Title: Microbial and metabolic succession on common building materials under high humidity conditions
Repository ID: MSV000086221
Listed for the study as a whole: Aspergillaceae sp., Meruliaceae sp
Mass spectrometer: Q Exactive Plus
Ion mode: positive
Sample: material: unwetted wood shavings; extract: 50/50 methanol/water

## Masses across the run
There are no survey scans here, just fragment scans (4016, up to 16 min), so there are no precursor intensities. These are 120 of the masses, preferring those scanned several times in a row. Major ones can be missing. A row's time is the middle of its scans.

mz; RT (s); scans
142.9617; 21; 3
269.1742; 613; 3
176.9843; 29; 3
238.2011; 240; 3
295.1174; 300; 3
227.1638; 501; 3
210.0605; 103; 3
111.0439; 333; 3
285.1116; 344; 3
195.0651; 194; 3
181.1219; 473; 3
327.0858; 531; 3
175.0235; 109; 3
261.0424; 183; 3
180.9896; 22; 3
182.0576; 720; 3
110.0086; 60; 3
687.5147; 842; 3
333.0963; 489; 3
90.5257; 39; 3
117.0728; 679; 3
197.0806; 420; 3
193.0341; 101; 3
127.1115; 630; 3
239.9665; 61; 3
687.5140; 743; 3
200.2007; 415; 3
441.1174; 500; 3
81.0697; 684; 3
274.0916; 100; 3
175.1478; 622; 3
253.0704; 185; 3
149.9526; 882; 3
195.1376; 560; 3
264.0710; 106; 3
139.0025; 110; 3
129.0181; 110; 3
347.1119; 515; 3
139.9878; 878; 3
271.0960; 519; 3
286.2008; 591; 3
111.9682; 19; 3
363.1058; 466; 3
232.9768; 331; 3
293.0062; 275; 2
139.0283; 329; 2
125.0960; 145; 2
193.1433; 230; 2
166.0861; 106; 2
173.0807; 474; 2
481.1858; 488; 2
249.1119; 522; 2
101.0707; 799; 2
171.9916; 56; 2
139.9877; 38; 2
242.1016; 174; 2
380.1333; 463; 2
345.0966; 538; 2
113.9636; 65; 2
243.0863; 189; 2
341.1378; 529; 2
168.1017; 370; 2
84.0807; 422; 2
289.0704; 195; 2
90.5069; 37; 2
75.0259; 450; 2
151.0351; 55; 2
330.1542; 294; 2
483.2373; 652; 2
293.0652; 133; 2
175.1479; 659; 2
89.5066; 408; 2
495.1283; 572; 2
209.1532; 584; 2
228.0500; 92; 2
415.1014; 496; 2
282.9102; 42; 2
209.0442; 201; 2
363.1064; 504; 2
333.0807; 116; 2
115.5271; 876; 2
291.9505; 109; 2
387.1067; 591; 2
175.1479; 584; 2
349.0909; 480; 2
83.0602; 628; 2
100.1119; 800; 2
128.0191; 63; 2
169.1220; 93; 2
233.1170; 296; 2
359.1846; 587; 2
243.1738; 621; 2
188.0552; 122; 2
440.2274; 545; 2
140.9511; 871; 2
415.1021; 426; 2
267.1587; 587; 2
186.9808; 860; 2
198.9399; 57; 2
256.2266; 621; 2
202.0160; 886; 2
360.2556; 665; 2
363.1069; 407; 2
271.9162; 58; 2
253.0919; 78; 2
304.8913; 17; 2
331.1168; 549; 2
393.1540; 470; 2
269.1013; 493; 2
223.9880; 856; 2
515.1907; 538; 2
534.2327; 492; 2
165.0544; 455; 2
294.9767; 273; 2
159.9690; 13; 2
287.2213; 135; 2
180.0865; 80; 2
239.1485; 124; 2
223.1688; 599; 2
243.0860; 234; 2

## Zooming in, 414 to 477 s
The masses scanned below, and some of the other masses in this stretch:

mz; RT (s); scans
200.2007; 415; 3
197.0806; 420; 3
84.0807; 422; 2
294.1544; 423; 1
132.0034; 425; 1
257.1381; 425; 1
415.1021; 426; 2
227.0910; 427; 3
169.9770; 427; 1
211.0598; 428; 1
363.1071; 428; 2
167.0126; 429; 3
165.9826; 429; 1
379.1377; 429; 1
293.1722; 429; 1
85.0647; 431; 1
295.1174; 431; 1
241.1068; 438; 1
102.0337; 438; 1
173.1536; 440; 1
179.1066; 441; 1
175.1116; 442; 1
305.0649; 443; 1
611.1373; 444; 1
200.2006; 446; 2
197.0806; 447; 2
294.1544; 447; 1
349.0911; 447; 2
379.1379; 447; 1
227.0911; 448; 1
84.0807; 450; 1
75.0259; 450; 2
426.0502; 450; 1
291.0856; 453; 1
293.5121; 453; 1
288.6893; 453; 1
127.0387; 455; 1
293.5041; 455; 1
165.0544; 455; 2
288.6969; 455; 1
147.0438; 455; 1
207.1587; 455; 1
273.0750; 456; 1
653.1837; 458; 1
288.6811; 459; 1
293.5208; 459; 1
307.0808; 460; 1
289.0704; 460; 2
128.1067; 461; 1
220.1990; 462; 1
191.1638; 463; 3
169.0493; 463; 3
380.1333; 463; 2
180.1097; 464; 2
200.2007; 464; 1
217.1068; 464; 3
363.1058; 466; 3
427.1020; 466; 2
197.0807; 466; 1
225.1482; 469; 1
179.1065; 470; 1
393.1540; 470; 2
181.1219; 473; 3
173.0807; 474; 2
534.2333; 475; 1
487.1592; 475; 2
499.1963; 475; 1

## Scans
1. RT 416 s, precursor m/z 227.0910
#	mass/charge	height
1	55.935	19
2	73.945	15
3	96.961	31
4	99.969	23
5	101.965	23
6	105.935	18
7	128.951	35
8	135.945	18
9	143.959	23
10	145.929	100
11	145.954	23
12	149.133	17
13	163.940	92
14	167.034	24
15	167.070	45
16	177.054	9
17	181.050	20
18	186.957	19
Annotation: C11H15O5+; most likely C11H14O5 as [M+H]+. No structure assigned. Much of the strong signal is not assigned to this ion.

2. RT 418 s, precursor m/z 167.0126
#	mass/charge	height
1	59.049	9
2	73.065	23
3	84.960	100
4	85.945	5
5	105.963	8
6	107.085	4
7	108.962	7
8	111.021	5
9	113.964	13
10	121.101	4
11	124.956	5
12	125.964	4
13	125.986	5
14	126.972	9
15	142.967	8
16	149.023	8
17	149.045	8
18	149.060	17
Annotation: Small ions: 59.049 C3H7O+.

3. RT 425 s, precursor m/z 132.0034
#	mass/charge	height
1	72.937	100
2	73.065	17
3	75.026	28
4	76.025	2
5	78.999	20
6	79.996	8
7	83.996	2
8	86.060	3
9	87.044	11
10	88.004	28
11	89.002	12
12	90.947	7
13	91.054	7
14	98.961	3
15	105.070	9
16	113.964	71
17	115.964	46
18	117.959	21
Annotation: Not annotated.

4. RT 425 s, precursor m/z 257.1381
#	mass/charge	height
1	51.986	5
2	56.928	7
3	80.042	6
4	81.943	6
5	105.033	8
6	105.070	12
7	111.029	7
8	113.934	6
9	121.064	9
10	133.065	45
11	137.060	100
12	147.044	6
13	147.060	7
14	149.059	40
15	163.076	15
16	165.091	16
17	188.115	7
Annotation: [M+H]+ of C13H20O5; best candidate, uncertain: 2-[4-(3-Hydroxypropyl)-2-methoxyphenoxy]-1,3-propanediol, COc1cc(CCCO)ccc1OC(CO)CO.
Fragment ions:
- 165.091 C10H13O2+ loss of C3H8O3
- 163.076 C10H11O2+
- 137.060 C8H9O2+
- 133.065 C9H9O+
- 121.064 C8H9O+
- 111.029 C2H7O5+
- 105.070 C8H9+
- 105.033 C7H5O+
Candidates for C13H20O5 [M+H]+, with the chance of each:
- 0.59 2-[4-(3-Hydroxypropyl)-2-methoxyphenoxy]-1,3-propanediol, COc1cc(CCCO)ccc1OC(CO)CO
- 0.41 other

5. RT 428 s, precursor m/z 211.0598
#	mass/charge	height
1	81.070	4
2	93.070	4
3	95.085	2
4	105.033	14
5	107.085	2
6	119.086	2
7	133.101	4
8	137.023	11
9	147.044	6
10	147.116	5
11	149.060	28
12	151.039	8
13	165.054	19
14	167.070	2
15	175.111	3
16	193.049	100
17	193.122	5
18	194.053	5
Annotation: C10H11O5+; most likely C10H10O5 as [M+H]+. No structure assigned.
Fragment ions:
- 193.049 C10H9O4+ loss of H2O
- 165.054 C9H9O3+ loss of CH2O2
- 151.039 C8H7O3+ loss of C2H4O2
- 149.060 C9H9O2+ loss of CH2O3
- 147.044 C9H7O2+ loss of CH2O2 + H2O
- 137.023 C7H5O3+ loss of C3H6O2
- 105.033 C7H5O+
- 93.070 C7H9+

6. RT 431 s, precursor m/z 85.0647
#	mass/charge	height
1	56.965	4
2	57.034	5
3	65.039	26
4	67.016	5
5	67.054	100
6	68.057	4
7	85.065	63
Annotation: Ion formula C5H9O+; adduct and structure open.
Fragment ions:
- 85.065 precursor
- 67.054 C5H7+ loss of H2O
- 57.034 C3H5O+ loss of C2H4

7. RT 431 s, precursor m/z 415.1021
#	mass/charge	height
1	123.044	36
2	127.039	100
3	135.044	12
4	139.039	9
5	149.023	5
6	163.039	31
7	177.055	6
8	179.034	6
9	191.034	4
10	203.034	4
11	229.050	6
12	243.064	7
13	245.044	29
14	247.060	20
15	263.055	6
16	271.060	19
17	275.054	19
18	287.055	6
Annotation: C21H19O9+; most likely C21H18O9 as [M+H]+. No structure assigned. Class: Flavonoids.
Fragment ions:
- 287.055 C15H11O6+
- 275.054 C14H11O6+
- 271.060 C15H11O5+
- 263.055 C13H11O6+
- 247.060 C13H11O5+
- 245.044 C13H9O5+
- 243.064 C14H11O4+
- 229.050 C13H9O4+
- 203.034 C11H7O4+
- 191.034 C10H7O4+
- 179.034 C9H7O4+
- 177.055 C10H9O3+
- 163.039 C9H7O3+
- 149.023 C8H5O3+
- 139.039 C7H7O3+
- 135.044 C8H7O2+
- 127.039 C6H7O3+
- 123.044 C7H7O2+
Candidates for C21H18O9 [M+H]+, with the chance of each:
- 0.47 Prodelphinidin B6, Oc1cc(O)c(C2c3c(O)cc(O)cc3OC(c3ccc(O)c(O)c3)C2O)c(O)c1
- 0.11 Oc1cc(O)cc(OC2c3c(O)cc(O)cc3OC(c3ccc(O)c(O)c3)C2O)c1
- 0.05 Oc1cc(O)c(C2c3ccc(O)c(O)c3OC(c3ccc(O)c(O)c3)C2O)c(O)c1
- 0.04 O=C1CC(=O)C2C(=O)C1C(c1ccc(O)c(O)c1)C(O)C2c1c(O)cc(O)cc1O
- 0.33 other

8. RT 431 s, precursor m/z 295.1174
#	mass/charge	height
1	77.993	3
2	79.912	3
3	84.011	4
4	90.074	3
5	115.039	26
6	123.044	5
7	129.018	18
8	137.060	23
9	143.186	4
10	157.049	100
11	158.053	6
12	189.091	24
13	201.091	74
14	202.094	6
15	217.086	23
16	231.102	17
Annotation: C15H19O6+; most likely C15H18O6 as [M+H]+. No structure assigned.
Fragment ions:
- 231.102 C14H15O3+ loss of CH2O2 + H2O
- 217.086 C13H13O3+ loss of C2H6O3
- 201.091 C13H13O2+ loss of C2H6O4
- 189.091 C12H13O2+
- 157.049 C7H9O4+
- 137.060 C8H9O2+
- 129.018 C5H5O4+
- 123.044 C7H7O2+
- 115.039 C5H7O3+

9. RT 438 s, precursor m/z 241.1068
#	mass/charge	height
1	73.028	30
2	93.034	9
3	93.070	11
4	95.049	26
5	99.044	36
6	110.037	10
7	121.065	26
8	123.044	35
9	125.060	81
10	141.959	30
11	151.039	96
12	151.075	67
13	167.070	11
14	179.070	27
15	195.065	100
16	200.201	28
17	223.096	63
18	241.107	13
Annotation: C12H17O5+; most likely C12H16O5 as [M+H]+. No structure assigned.
Fragment ions:
- 241.107 precursor
- 223.096 C12H15O4+ loss of H2O
- 195.065 C10H11O4+ loss of C2H6O
- 179.070 C10H11O3+ loss of C2H6O2
- 167.070 C9H11O3+ loss of C3H6O2
- 151.075 C9H11O2+ loss of C3H6O3
- 151.039 C8H7O3+ loss of C4H10O2
- 125.060 C7H9O2+
- 123.044 C7H7O2+
- 121.065 C8H9O+
- 99.044 C5H7O2+
- 95.049 C6H7O+
- 93.070 C7H9+
- 93.034 C6H5O+
- 73.028 C3H5O2+

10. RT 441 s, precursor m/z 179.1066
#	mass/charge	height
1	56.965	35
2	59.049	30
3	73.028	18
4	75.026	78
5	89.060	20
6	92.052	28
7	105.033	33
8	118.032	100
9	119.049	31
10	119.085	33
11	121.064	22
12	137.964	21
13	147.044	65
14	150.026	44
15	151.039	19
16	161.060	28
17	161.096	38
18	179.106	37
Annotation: C11H15O2+; most likely C11H14O2 as [M+H]+. No structure assigned. Much of the strong signal is not assigned to this ion.

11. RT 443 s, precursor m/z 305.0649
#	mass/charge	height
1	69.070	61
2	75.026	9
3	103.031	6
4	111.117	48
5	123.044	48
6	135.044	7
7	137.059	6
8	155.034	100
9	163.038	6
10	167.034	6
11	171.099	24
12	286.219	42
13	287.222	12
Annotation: C15H13O7+; most likely C15H12O7 as [M+H]+. No structure assigned.

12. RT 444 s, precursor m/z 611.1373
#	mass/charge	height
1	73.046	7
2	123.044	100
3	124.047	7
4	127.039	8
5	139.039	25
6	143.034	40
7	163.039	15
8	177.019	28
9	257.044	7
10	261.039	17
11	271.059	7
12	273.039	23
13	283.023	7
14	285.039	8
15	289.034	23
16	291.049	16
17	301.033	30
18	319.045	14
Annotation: Best ion formula, uncertain: C30H27O14+.
Fragment ions:
- 319.045 C15H11O8+
- 301.033 C15H9O7+
- 291.049 C14H11O7+
- 289.034 C14H9O7+
- 285.039 C15H9O6+
- 273.039 C14H9O6+
- 271.059 C15H11O5+
- 261.039 C13H9O6+
- 257.044 C14H9O5+
- 177.019 C9H5O4+
- 163.039 C9H7O3+
- 143.034 C6H7O4+
- 139.039 C7H7O3+
- 127.039 C6H7O3+
- 123.044 C7H7O2+

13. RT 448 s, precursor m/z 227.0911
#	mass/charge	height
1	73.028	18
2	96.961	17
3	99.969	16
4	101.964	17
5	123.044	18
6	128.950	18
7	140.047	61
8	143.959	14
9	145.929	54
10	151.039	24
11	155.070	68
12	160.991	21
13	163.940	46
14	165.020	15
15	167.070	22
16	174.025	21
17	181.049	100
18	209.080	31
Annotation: C11H15O5+; most likely C11H14O5 as [M+H]+. No structure assigned.
Fragment ions:
- 209.080 C11H13O4+ loss of H2O
- 181.049 C9H9O4+ loss of C2H6O
- 167.070 C9H11O3+ loss of C2H4O2
- 155.070 C8H11O3+ loss of C3H4O2
- 151.039 C8H7O3+ loss of C3H8O2
- 140.047 C7H8O3+•
- 123.044 C7H7O2+
- 73.028 C3H5O2+
Candidates for C11H14O5 [M+H]+, with the chance of each:
- 0.24 COc1cc(C(=O)CCO)cc(OC)c1O
- 0.05 3-hydroxy-1-(3-hydroxy-4,5-dimethoxyphenyl)propan-1-one, COc1cc(C(=O)CCO)cc(O)c1OC
- 0.71 other

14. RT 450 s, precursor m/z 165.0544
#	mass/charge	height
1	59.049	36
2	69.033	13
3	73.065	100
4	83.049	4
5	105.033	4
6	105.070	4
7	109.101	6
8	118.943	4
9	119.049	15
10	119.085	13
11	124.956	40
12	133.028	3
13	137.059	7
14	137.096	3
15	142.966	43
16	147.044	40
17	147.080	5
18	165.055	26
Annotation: Ion formula C9H9O3+; adduct and structure open.

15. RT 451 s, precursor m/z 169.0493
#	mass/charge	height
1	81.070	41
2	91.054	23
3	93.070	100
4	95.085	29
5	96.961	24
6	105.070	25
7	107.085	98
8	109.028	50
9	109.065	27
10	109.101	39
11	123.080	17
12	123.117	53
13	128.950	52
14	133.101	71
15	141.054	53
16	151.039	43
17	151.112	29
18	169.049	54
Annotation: C8H9O4+; most likely C8H8O4 as [M+H]+. No structure assigned.

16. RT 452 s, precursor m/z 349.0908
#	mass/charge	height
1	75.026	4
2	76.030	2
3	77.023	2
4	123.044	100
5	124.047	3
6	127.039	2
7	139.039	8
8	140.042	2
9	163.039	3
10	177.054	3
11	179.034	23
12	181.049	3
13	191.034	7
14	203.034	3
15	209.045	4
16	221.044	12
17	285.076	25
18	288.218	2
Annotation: C17H17O8+; most likely C17H16O8 as [M+H]+. No structure assigned. Class: Flavonoids.
Fragment ions:
- 285.076 C16H13O5+ loss of CH2O2 + H2O
- 221.044 C11H9O5+
- 209.045 C10H9O5+
- 191.034 C10H7O4+
- 179.034 C9H7O4+
- 139.039 C7H7O3+
- 123.044 C7H7O2+
Candidates for C17H16O8 [M+H]+, with the chance of each:
- 0.27 Dryopteric acid, O=C(O)CC1c2c(O)cc(O)cc2OC(c2ccc(O)c(O)c2)C1O
- 0.73 other

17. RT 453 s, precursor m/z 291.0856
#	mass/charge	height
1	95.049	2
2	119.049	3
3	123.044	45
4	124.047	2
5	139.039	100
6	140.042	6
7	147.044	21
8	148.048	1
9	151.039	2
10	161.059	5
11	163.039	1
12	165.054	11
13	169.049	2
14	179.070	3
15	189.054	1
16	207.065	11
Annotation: [M+H]+, C15H14O6, Oc1cc(O)cc2c1CC(O)C(c1ccc(O)c(O)c1)O2, epicatechin [level 2] Ambiguous: 3`,4,4`,5,7-Pentahydroxyflavan (Oc1cc(O)c2c(c1)OC(c1ccc(O)c(O)c1)CC2O) fits too. Compound class: Flavonoids.
Fragment ions:
- 207.065 C11H11O4+ loss of C4H4O2
- 189.054 C11H9O3+
- 179.070 C10H11O3+
- 169.049 C8H9O4+
- 165.054 C9H9O3+
- 163.039 C9H7O3+
- 161.059 C10H9O2+
- 151.039 C8H7O3+
- 147.044 C9H7O2+
- 139.039 C7H7O3+
- 123.044 C7H7O2+
- 119.049 C8H7O+
- 95.049 C6H7O+

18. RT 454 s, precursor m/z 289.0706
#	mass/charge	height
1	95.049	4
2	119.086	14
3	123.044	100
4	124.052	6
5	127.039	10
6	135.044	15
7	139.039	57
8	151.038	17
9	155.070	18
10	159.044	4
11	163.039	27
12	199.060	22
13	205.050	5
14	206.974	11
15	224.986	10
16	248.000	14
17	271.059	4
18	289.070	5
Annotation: Ion formula C15H13O6+; adduct and structure open.
Fragment ions:
- 289.070 precursor
- 163.039 C9H7O3+
- 151.038 C8H7O3+
- 139.039 C7H7O3+
- 135.044 C8H7O2+
- 127.039 C6H7O3+
- 123.044 C7H7O2+

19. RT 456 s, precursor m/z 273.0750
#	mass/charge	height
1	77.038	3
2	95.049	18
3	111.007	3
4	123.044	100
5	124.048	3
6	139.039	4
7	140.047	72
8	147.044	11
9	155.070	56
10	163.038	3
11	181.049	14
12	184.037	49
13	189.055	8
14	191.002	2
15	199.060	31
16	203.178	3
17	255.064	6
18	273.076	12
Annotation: Ion formula C15H13O5+; adduct and structure open.
Fragment ions:
- 273.076 precursor
- 189.055 C11H9O3+ loss of C4H4O2
- 184.037 C8H8O5+•
- 181.049 C9H9O4+ loss of C6H4O
- 147.044 C9H7O2+
- 140.047 C7H8O3+•
- 123.044 C7H7O2+
- 95.049 C6H7O+
Candidates, with the chance of each:
- 0.11 epicatechin, Oc1cc(O)c2c(c1)OC(c1ccc(O)c(O)c1)C(O)C2 as [M+H-H2O]+
- 0.05 Oc1ccc2c(c1)OCC1c3c(O)cc(O)cc3OC21 as [M+H]+ (in silico)
- 0.84 other

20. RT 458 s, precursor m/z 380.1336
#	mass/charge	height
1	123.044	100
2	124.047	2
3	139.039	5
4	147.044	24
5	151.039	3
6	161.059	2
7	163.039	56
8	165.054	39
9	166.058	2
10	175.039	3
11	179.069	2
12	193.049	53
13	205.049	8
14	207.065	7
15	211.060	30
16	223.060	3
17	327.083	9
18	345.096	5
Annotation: C18H22NO8+; most likely C18H18O8 as [M+NH4]+. No structure assigned. Class: Flavonoids.
Fragment ions:
- 345.096 C18H17O7+ loss of H2O + NH3
- 211.060 C10H11O5+
- 207.065 C11H11O4+
- 205.049 C11H9O4+
- 193.049 C10H9O4+
- 165.054 C9H9O3+
- 163.039 C9H7O3+
- 147.044 C9H7O2+
- 139.039 C7H7O3+
- 123.044 C7H7O2+

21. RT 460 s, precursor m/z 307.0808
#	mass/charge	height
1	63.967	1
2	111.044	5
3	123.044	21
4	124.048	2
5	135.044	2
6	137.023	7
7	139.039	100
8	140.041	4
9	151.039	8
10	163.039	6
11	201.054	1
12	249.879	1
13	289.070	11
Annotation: C15H15O7+; most likely C15H14O7 as [M+H]+. No structure assigned.
Fragment ions:
- 289.070 C15H13O6+ loss of H2O
- 163.039 C9H7O3+
- 151.039 C8H7O3+
- 139.039 C7H7O3+
- 137.023 C7H5O3+
- 123.044 C7H7O2+
- 111.044 C6H7O2+
Candidates for C15H14O7 [M+H]+, with the chance of each:
- 0.07 2-(3,4-dihydroxyphenyl)-2,4-dihydrochromene-3,3,5,7-tetrol, Oc1cc(O)c2c(c1)OC(c1ccc(O)c(O)c1)C(O)(O)C2
- 0.06 Epigallocatechin, Oc1cc(O)c2c(c1)OC(c1cc(O)c(O)c(O)c1)C(O)C2
- 0.87 other

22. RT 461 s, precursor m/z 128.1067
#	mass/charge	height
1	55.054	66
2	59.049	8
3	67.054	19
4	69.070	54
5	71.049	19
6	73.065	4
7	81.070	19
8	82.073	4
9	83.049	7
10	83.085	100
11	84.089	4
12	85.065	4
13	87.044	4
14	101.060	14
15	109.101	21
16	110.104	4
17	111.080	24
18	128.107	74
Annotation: Ion formula C7H14NO+; adduct and structure open.
Fragment ions:
- 128.107 precursor
- 111.080 C7H11O+ loss of NH3
- 85.065 C5H9O+ loss of C2H5N
- 83.085 C6H11+ loss of CH3NO
- 83.049 C5H7O+ loss of C2H7N
- 81.070 C6H9+ loss of CH5NO
- 71.049 C4H7O+ loss of C3H7N
- 69.070 C5H9+ loss of C2H5NO
- 67.054 C5H7+ loss of C2H7NO
- 59.049 C3H7O+ loss of C4H7N
- 55.054 C4H7+ loss of C3H7NO

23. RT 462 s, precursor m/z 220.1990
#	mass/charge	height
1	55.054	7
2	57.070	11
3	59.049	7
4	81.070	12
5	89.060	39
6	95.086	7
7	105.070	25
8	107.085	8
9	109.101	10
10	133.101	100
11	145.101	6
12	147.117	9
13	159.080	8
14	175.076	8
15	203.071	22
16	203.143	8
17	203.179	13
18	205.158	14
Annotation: No confident match or formula.

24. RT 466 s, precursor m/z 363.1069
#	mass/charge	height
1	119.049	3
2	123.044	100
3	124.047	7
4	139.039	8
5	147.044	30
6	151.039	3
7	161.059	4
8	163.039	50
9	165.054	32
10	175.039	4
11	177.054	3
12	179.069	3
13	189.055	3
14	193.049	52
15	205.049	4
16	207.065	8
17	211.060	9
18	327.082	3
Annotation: Comes out with scan 20, and the two masses fit one molecule, C18H18O8, as [M+NH4]+ there and [M+H]+ here. The ion is then C18H19O8+.
Fragment ions:
- 211.060 C10H11O5+
- 207.065 C11H11O4+
- 205.049 C11H9O4+
- 193.049 C10H9O4+
- 175.039 C10H7O3+
- 165.054 C9H9O3+
- 163.039 C9H7O3+
- 147.044 C9H7O2+
- 139.039 C7H7O3+
- 123.044 C7H7O2+

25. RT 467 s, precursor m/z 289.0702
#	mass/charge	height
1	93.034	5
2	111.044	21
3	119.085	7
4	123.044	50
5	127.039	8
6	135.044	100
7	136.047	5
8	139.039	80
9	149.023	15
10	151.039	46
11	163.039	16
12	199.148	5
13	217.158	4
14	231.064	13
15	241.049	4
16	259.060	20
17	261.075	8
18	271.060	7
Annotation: Elutes with scan 21, and together they fit one molecule, C15H14O7, as [M+H]+ there and [M+H-H2O]+ here. That would make the ion C15H13O6+.
Fragment ions:
- 271.060 C15H11O5+ loss of H2O
- 261.075 C14H13O5+ loss of CO
- 259.060 C14H11O5+ loss of CH2O
- 241.049 C14H9O4+ loss of CH4O2
- 231.064 C13H11O4+ loss of C2H2O2
- 163.039 C9H7O3+
- 151.039 C8H7O3+
- 149.023 C8H5O3+
- 139.039 C7H7O3+
- 135.044 C8H7O2+
- 127.039 C6H7O3+
- 123.044 C7H7O2+
- 111.044 C6H7O2+
- 93.034 C6H5O+
Candidates for C15H12O6 [M+H]+, with the chance of each:
- 0.12 2-(3,4-dihydroxyphenyl)-2H-chromene-3,5,7-triol, OC1=Cc2c(O)cc(O)cc2OC1c1ccc(O)c(O)c1
- 0.06 Oc1ccc2c(c1)OC1c3c(O)cc(O)cc3OC2C1O
- 0.05 2-(2,6-dihydroxyphenyl)-5,7-dihydroxy-4H-chromen-3-one, O=C1Cc2c(O)cc(O)cc2OC1c1c(O)cccc1O
- 0.77 other

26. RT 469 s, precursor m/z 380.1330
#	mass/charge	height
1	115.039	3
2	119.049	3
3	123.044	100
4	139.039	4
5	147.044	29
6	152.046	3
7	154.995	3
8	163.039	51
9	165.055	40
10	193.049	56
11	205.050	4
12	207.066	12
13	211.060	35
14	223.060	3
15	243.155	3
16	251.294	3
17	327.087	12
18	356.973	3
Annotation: C18H22NO8+; most likely C18H18O8 as [M+NH4]+. No structure assigned.
Fragment ions:
- 327.087 C18H15O6+ loss of 2 H2O + NH3
- 211.060 C10H11O5+
- 207.066 C11H11O4+
- 205.050 C11H9O4+
- 193.049 C10H9O4+
- 165.055 C9H9O3+
- 163.039 C9H7O3+
- 147.044 C9H7O2+
- 139.039 C7H7O3+
- 123.044 C7H7O2+

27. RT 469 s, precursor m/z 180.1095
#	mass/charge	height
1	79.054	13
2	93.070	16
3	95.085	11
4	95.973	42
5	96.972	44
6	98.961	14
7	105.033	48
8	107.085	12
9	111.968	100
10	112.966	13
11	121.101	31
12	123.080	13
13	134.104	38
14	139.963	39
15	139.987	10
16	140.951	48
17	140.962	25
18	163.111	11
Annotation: Best ion formula, uncertain: C11H15O2+. The selected precursor is its M+1 isotope peak.

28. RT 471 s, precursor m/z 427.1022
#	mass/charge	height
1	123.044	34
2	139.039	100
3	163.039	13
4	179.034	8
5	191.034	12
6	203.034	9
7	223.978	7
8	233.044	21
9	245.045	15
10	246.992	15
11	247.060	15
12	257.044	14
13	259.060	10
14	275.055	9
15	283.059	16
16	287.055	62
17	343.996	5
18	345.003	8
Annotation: C22H19O9+; most likely C22H18O9 as [M+H]+. No structure assigned.
Fragment ions:
- 287.055 C15H11O6+
- 283.059 C16H11O5+
- 275.055 C14H11O6+
- 259.060 C14H11O5+
- 257.044 C14H9O5+
- 247.060 C13H11O5+
- 245.045 C13H9O5+
- 233.044 C12H9O5+
- 203.034 C11H7O4+
- 191.034 C10H7O4+
- 179.034 C9H7O4+
- 163.039 C9H7O3+
- 139.039 C7H7O3+
- 123.044 C7H7O2+

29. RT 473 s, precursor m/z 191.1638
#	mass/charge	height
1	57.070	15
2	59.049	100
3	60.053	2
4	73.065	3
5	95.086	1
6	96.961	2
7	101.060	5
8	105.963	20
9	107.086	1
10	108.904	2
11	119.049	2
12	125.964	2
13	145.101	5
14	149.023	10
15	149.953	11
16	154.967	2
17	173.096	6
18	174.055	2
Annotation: C10H23O3+; most likely C10H22O3 as [M+H]+. No structure assigned. Class: Organooxygen compounds.
Fragment ions:
- 101.060 C5H9O2+
- 59.049 C3H7O+
- 57.070 C4H9+
Candidates for C10H22O3 [M+H]+, with the chance of each:
- 0.20 1-(1-butoxypropan-2-yloxy)propan-2-ol, CCCCOCC(C)OCC(C)O
- 0.04 2-(2-butoxypropoxy)propan-1-ol, CCCCOC(C)COC(C)CO
- 0.76 other

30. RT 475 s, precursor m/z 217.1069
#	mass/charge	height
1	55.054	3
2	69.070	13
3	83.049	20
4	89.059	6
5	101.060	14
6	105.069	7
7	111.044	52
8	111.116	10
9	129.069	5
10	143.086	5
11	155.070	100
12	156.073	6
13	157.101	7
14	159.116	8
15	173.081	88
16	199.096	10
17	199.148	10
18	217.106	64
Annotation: Ion formula C10H17O5+; adduct and structure open.
Fragment ions:
- 217.106 precursor
- 199.096 C10H15O4+ loss of H2O
- 173.081 C8H13O4+ loss of C2H4O
- 155.070 C8H11O3+ loss of C2H6O2
- 111.116 C8H15+
- 111.044 C6H7O2+
- 105.069 C8H9+
- 101.060 C5H9O2+
- 89.059 C4H9O2+
- 83.049 C5H7O+
- 69.070 C5H9+

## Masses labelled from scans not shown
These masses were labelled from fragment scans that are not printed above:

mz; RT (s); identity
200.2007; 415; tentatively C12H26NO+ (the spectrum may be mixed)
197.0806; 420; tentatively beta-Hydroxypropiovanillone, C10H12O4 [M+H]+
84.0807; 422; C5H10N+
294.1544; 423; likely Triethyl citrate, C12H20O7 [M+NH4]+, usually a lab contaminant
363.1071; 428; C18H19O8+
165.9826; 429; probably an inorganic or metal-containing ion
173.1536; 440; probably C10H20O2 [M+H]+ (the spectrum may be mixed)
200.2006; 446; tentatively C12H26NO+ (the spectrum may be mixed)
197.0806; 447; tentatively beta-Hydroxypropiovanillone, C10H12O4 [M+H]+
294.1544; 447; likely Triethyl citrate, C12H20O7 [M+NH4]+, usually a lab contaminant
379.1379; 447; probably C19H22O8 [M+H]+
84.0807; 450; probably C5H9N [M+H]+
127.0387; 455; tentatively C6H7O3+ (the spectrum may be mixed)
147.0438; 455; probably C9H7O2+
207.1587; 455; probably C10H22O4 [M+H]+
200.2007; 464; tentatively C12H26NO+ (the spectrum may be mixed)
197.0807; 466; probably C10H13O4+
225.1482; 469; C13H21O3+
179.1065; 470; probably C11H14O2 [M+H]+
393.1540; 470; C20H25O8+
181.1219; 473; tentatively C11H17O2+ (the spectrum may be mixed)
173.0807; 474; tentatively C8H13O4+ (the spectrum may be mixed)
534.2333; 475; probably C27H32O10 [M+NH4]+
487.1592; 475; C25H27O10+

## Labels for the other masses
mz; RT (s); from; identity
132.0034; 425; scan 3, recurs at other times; unknown (perhaps background, or a peak's tail)
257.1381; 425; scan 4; tentatively 2-[4-(3-Hydroxypropyl)-2-methoxyphenoxy]-1,3-propanediol, C13H20O5 [M+H]+
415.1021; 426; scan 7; probably C21H18O9 [M+H]+
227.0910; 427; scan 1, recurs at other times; probably C11H14O5 [M+H]+ (the spectrum may be mixed) (perhaps background, or a peak's tail)
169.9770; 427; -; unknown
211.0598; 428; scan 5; probably C10H10O5 [M+H]+
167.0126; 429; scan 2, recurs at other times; unknown (perhaps background, or a peak's tail)
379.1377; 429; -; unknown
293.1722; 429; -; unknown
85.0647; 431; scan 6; C5H9O+
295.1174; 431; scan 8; probably C15H18O6 [M+H]+
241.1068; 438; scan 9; probably C12H16O5 [M+H]+
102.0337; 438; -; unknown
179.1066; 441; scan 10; probably C11H14O2 [M+H]+ (the spectrum may be mixed)
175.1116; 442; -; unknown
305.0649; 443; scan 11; probably C15H12O7 [M+H]+
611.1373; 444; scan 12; tentatively C30H27O14+
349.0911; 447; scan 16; probably C17H16O8 [M+H]+
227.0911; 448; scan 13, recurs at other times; probably C11H14O5 [M+H]+ (perhaps background, or a peak's tail)
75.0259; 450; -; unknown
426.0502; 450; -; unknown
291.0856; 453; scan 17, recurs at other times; putatively epicatechin or an isomer, C15H14O6 [M+H]+ (perhaps background, or a peak's tail)
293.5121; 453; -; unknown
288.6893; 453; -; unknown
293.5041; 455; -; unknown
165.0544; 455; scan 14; probably C9H9O3+
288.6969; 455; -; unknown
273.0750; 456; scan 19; C15H13O5+
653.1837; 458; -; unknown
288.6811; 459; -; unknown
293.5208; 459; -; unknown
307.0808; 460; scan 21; probably C15H14O7 [M+H]+
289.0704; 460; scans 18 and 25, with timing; probably [M+H-H2O]+ of the molecule that gives 307.0808 (C15H14O7)
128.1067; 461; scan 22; C7H14NO+
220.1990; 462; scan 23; unknown
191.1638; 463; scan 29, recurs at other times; probably C10H22O3 [M+H]+ (perhaps background, or a peak's tail)
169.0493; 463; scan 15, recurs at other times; probably C8H8O4 [M+H]+ (perhaps background, or a peak's tail)
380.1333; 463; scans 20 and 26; probably C18H18O8 [M+NH4]+
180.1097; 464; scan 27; perhaps an isotope peak of C11H15O2+
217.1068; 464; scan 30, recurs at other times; C10H17O5+ (perhaps background, or a peak's tail)
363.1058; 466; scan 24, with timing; probably [M+H]+ of the molecule that gives 380.1333 (C18H18O8)
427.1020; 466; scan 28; probably C22H18O9 [M+H]+
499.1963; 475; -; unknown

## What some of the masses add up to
- At 460 s, 2 masses probably come from one molecule, C15H14O7: 307.0808 [M+H]+ and 289.0704 [M+H-H2O]+.
- At 463 s, 2 masses probably come from one molecule, C18H18O8: 380.1333 [M+NH4]+ and 363.1058 [M+H]+.